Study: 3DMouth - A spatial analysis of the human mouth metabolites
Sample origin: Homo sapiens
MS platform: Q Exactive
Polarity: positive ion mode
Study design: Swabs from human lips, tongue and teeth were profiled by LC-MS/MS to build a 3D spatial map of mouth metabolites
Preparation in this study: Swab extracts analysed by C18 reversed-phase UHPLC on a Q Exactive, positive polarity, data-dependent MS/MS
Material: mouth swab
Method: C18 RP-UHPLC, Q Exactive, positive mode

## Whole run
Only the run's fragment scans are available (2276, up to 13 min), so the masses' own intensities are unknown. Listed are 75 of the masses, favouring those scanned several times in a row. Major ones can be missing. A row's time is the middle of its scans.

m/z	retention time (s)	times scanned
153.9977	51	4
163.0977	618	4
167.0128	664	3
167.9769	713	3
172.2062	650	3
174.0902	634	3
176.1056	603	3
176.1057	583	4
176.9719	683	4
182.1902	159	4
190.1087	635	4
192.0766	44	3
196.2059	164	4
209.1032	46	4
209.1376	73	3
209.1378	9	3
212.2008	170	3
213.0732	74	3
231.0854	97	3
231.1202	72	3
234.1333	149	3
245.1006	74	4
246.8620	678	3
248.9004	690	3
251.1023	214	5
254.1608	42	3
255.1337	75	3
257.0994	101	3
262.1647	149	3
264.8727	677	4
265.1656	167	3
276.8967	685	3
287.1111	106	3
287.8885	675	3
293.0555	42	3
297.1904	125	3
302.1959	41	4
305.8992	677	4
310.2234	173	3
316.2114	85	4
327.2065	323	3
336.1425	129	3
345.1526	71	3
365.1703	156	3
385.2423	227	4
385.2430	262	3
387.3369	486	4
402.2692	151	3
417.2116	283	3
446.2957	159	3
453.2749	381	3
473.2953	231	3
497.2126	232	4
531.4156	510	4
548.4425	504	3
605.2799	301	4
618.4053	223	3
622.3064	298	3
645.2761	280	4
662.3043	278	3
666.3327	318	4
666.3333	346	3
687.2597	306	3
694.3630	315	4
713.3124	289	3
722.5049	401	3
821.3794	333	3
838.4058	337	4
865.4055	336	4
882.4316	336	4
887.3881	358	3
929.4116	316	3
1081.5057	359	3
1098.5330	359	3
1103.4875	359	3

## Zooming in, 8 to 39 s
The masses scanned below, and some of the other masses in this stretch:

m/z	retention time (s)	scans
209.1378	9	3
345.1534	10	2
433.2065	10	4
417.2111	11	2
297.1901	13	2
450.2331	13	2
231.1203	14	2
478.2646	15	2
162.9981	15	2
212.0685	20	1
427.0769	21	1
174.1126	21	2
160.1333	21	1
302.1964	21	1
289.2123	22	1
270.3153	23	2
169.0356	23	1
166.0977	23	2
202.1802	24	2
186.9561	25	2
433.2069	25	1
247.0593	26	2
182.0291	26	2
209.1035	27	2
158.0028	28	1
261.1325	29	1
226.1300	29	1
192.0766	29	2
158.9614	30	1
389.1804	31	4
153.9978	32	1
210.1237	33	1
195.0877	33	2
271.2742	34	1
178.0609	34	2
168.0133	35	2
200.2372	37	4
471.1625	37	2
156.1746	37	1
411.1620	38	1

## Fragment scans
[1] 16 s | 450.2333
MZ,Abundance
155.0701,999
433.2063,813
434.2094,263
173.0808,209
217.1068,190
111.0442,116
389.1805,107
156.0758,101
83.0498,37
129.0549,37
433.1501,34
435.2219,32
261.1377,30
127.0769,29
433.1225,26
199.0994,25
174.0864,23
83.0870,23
Mass differences fit NH3 to 433.2063. Fragments: 433.2063 C20H33O10+, 217.1068 C10H17O5+, 173.0808 C8H13O4+. Likely 1,4,7,14,17,20-hexaoxacyclohexacosane-8,13,21,26-tetrone, O=C1CCCCC(=O)OCCOCCOC(=O)CCCCC(=O)OCCOCCO1 (C20H32O10, [M+NH4]+). Class: Carboxylic acids and derivatives.
Structure candidates for C20H32O10 [M+NH4]+, most likely first: 1,4,7,14,17,20-hexaoxacyclohexacosane-8,13,21,26-tetrone, O=C1CCCCC(=O)OCCOCCOC(=O)CCCCC(=O)OCCOCCO1 (74%); something else (26%)

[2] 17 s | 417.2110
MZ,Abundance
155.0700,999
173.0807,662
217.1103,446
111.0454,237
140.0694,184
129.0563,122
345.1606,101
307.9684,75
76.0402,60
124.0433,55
Assigned product ions: 173.0807 C8H13O4+, 129.0563 C6H9O3+, 111.0454 C6H7O2+. Ion C20H33O9+, likely [M+H]+ of C20H32O9; structure open.
Structure candidates for C20H32O9 [M+H]+, most likely first: O=C1CCCCC(=O)OCCOCCOC(=O)CCCCC(=O)OCCCCO1 (in silico) (12%); CC1CCOC(=O)CCCCC(=O)OCCOCCOC(=O)CCCCC(=O)O1 (in silico) (3%); something else (85%)

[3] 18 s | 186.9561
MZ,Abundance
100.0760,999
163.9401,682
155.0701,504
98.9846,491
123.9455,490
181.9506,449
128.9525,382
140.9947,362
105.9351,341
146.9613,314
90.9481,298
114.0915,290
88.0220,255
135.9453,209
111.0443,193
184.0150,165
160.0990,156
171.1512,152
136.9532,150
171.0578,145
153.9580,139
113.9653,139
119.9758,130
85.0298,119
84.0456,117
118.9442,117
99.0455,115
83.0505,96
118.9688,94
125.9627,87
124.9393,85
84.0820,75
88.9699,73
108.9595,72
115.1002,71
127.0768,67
Likely inorganic or metal-containing ion. A better scan would help confirm this.

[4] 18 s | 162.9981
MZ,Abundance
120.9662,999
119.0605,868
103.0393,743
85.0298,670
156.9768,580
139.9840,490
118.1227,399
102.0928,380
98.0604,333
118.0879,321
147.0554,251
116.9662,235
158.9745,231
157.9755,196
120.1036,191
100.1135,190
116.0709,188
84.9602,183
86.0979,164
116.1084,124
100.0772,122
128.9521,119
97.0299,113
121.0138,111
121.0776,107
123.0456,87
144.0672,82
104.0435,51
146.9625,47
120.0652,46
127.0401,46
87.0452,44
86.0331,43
Likely inorganic or metal-containing ion. A better scan would help confirm this.

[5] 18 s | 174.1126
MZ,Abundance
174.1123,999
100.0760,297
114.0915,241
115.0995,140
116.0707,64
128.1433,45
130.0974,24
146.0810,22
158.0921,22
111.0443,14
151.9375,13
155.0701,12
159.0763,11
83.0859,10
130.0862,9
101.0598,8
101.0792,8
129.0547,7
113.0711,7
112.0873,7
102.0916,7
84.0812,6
Mass differences fit C2H4O2 to 114.0915. Assigned ions: 114.0915 C6H12NO+, 100.0760 C5H10NO+. Ion C8H16NO3+, likely [M+H]+ of C8H15NO3; structure open.
Structure candidates for C8H15NO3 [M+H]+, most likely first: CC(=O)CC(C)NC(C)C(=O)O (13%); something else (87%)

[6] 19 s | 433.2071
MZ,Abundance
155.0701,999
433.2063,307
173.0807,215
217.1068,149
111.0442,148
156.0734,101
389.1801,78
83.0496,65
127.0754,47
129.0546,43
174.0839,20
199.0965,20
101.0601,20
Assigned ions: 217.1068 C10H17O5+, 173.0807 C8H13O4+, 111.0442 C6H7O2+. [M+H]+ of C20H32O10; best candidate, uncertain: 1,4,7,14,17,20-hexaoxacyclohexacosane-8,13,21,26-tetrone, O=C1CCCCC(=O)OCCOCCOC(=O)CCCCC(=O)OCCOCCO1.
Structure candidates for C20H32O10 [M+H]+, most likely first: 1,4,7,14,17,20-hexaoxacyclohexacosane-8,13,21,26-tetrone, O=C1CCCCC(=O)OCCOCCOC(=O)CCCCC(=O)OCCOCCO1 (67%); something else (33%)

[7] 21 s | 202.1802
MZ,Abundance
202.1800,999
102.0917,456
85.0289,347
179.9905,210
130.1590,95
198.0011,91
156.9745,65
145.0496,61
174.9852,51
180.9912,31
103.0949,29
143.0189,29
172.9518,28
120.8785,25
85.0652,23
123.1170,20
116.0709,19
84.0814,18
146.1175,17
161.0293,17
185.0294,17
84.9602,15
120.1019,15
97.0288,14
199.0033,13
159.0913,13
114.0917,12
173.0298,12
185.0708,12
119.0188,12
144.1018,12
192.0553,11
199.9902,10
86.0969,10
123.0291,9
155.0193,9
Assigned ions: 130.1590 C8H20N+, 102.0917 C5H12NO+, 85.0289 C4H5O2+. Tentatively 4-Hydroxy-1-(2-hydroxyethyl)-2,2,6,6-tetramethylpiperidine, CC1(C)CC(O)CC(C)(C)N1CCO or a related isomer (C11H23NO2, [M+H]+).
Structure candidates for C11H23NO2 [M+H]+, most likely first: 4-Hydroxy-1-(2-hydroxyethyl)-2,2,6,6-tetramethylpiperidine, CC1(C)CC(O)CC(C)(C)N1CCO (27%); something else (73%)

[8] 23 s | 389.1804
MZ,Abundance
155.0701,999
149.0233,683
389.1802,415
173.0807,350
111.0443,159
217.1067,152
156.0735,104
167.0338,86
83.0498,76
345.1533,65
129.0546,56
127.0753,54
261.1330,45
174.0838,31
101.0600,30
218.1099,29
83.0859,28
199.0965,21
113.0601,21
Fragments: 217.1067 C10H17O5+, 173.0807 C8H13O4+, 167.0338 C8H7O4+, 149.0233 C8H5O3+, 111.0443 C6H7O2+, 83.0498 C5H7O+. [M+H]+ of C18H28O9; best candidate, uncertain: 1,4,7,14,17-pentaoxacyclotricosane-8,13,18,23-tetrone, O=C1CCCCC(=O)OCCOC(=O)CCCCC(=O)OCCOCCO1.
Structure candidates for C18H28O9 [M+H]+, most likely first: 1,4,7,14,17-pentaoxacyclotricosane-8,13,18,23-tetrone, O=C1CCCCC(=O)OCCOC(=O)CCCCC(=O)OCCOCCO1 (65%); something else (35%)

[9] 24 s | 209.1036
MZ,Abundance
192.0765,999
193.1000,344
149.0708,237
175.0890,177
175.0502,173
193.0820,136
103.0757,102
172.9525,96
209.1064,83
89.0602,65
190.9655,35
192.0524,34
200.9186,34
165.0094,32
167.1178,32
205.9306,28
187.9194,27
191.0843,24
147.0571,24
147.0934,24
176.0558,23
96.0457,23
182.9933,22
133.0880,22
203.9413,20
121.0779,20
Mass differences fit NH3 to 192.0765. Composition C9H13N4O2+; not identified further. A better scan would help confirm this.
Structure candidates, most likely first: [3-(carbamoylamino)-4-methylphenyl]urea, Cc1ccc(NC(N)=O)cc1NC(N)=O as [M+H]+ (17%); [3-(carbamoylamino)-2-methylphenyl]urea, Cc1c(NC(N)=O)cccc1NC(N)=O as [M+H]+ (5%); (3-isocyanato-4-methylphenyl)urea, Cc1ccc(NC(N)=O)cc1N=C=O as [M+NH4]+ (5%); something else (73%)

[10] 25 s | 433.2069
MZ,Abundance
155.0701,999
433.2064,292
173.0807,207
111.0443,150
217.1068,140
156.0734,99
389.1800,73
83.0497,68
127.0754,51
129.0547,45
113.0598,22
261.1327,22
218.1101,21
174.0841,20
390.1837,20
Fragments: 173.0807 C8H13O4+, 111.0443 C6H7O2+. [M+H]+ of C20H32O10; best candidate, uncertain: 1,4,7,14,17,20-hexaoxacyclohexacosane-8,13,21,26-tetrone, O=C1CCCCC(=O)OCCOCCOC(=O)CCCCC(=O)OCCOCCO1.
Structure candidates for C20H32O10 [M+H]+, most likely first: 1,4,7,14,17,20-hexaoxacyclohexacosane-8,13,21,26-tetrone, O=C1CCCCC(=O)OCCOCCOC(=O)CCCCC(=O)OCCOCCO1 (67%); something else (33%)

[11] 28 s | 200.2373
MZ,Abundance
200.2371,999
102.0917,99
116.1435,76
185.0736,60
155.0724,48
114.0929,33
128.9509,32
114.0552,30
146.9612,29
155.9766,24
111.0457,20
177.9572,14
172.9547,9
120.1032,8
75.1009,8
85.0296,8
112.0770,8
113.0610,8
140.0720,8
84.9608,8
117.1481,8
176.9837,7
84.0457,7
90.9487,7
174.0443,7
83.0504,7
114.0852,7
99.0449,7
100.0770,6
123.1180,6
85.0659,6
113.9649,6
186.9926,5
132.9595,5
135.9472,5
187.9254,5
Ion formula probably C13H30N+.

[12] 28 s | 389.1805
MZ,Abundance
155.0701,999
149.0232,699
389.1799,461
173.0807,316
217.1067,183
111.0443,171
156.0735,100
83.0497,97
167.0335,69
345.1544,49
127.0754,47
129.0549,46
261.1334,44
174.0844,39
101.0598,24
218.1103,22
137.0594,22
Fragments: 173.0807 C8H13O4+, 149.0232 C8H5O3+. [M+H]+ of C18H28O9; best candidate, uncertain: 1,4,7,14,17-pentaoxacyclotricosane-8,13,18,23-tetrone, O=C1CCCCC(=O)OCCOC(=O)CCCCC(=O)OCCOCCO1.
Structure candidates for C18H28O9 [M+H]+, most likely first: 1,4,7,14,17-pentaoxacyclotricosane-8,13,18,23-tetrone, O=C1CCCCC(=O)OCCOC(=O)CCCCC(=O)OCCOCCO1 (65%); something else (35%)

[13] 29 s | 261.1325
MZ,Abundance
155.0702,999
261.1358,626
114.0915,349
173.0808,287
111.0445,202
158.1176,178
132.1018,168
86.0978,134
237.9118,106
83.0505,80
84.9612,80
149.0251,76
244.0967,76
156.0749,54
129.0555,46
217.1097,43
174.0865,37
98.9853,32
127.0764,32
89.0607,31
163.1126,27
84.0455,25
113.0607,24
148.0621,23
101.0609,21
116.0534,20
Probably not a sample metabolite as such: magnesium adduct ion, MgC12H19N3O2+.

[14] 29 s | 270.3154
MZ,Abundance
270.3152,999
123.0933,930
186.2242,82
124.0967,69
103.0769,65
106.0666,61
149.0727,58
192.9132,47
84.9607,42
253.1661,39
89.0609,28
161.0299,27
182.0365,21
Composition C18H40N+; not identified further. A better scan would help confirm this.

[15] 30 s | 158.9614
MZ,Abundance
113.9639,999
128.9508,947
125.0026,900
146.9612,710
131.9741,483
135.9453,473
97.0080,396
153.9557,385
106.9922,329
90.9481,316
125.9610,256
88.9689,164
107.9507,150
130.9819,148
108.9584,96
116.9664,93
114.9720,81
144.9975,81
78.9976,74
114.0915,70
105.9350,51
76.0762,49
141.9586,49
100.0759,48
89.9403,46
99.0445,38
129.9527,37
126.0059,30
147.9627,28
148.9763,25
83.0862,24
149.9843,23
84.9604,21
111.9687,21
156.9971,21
Likely salt cluster ion.

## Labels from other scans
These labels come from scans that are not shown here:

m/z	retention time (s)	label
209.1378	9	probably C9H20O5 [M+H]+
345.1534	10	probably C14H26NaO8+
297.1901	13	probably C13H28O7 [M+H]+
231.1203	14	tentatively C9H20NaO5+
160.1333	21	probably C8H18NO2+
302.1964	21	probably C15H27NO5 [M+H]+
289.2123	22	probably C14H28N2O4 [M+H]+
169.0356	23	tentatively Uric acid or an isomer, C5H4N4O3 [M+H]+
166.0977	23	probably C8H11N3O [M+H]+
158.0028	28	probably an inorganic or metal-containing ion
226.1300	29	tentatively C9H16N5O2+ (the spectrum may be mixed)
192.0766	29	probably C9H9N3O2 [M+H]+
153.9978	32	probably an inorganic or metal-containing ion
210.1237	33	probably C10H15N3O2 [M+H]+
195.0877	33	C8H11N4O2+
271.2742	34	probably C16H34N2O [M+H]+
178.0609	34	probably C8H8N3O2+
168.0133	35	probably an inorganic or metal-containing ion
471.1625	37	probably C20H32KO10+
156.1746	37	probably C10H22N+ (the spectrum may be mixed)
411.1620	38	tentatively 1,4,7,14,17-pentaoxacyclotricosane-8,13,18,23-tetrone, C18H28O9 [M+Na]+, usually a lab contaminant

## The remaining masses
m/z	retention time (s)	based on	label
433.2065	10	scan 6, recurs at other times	tentatively 1,4,7,14,17,20-hexaoxacyclohexacosane-8,13,21,26-tetrone, C20H32O10 [M+H]+, usually a lab contaminant (perhaps background, or a peak's tail)
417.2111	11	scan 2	probably C20H32O9 [M+H]+
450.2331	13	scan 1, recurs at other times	likely 1,4,7,14,17,20-hexaoxacyclohexacosane-8,13,21,26-tetrone, C20H32O10 [M+NH4]+, usually a lab contaminant (perhaps background, or a peak's tail)
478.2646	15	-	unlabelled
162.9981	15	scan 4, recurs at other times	probably an inorganic or metal-containing ion (perhaps background, or a peak's tail)
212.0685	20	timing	probably [M+K]+ of the molecule that gives 174.1126 (C8H15NO3)
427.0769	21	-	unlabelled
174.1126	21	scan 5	probably C8H15NO3 [M+H]+
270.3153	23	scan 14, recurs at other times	probably C18H40N+ (perhaps background, or a peak's tail)
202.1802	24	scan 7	tentatively 4-Hydroxy-1-(2-hydroxyethyl)-2,2,6,6-tetramethylpiperidine or an isomer, C11H23NO2 [M+H]+, usually a lab contaminant
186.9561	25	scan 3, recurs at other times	probably an inorganic or metal-containing ion (perhaps background, or a peak's tail)
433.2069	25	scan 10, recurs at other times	tentatively 1,4,7,14,17,20-hexaoxacyclohexacosane-8,13,21,26-tetrone, C20H32O10 [M+H]+, usually a lab contaminant (perhaps background, or a peak's tail)
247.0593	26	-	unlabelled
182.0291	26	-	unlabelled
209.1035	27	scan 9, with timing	probably [M+NH4]+ of the molecule that gives 192.0766 (C9H9N3O2)
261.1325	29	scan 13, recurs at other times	probably a magnesium adduct ion (perhaps background, or a peak's tail)
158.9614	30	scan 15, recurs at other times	probably a salt cluster ion (perhaps background, or a peak's tail)
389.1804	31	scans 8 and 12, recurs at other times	tentatively 1,4,7,14,17-pentaoxacyclotricosane-8,13,18,23-tetrone, C18H28O9 [M+H]+, usually a lab contaminant (perhaps background, or a peak's tail)
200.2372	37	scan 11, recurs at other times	tentatively C13H30N+ (perhaps background, or a peak's tail)

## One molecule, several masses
- At 21 s, 2 masses probably come from one molecule, C8H15NO3: 174.1126 [M+H]+ and 212.0685 [M+K]+.
- At 29 s, 2 masses probably come from one molecule, C9H9N3O2: 192.0766 [M+H]+ and 209.1035 [M+NH4]+.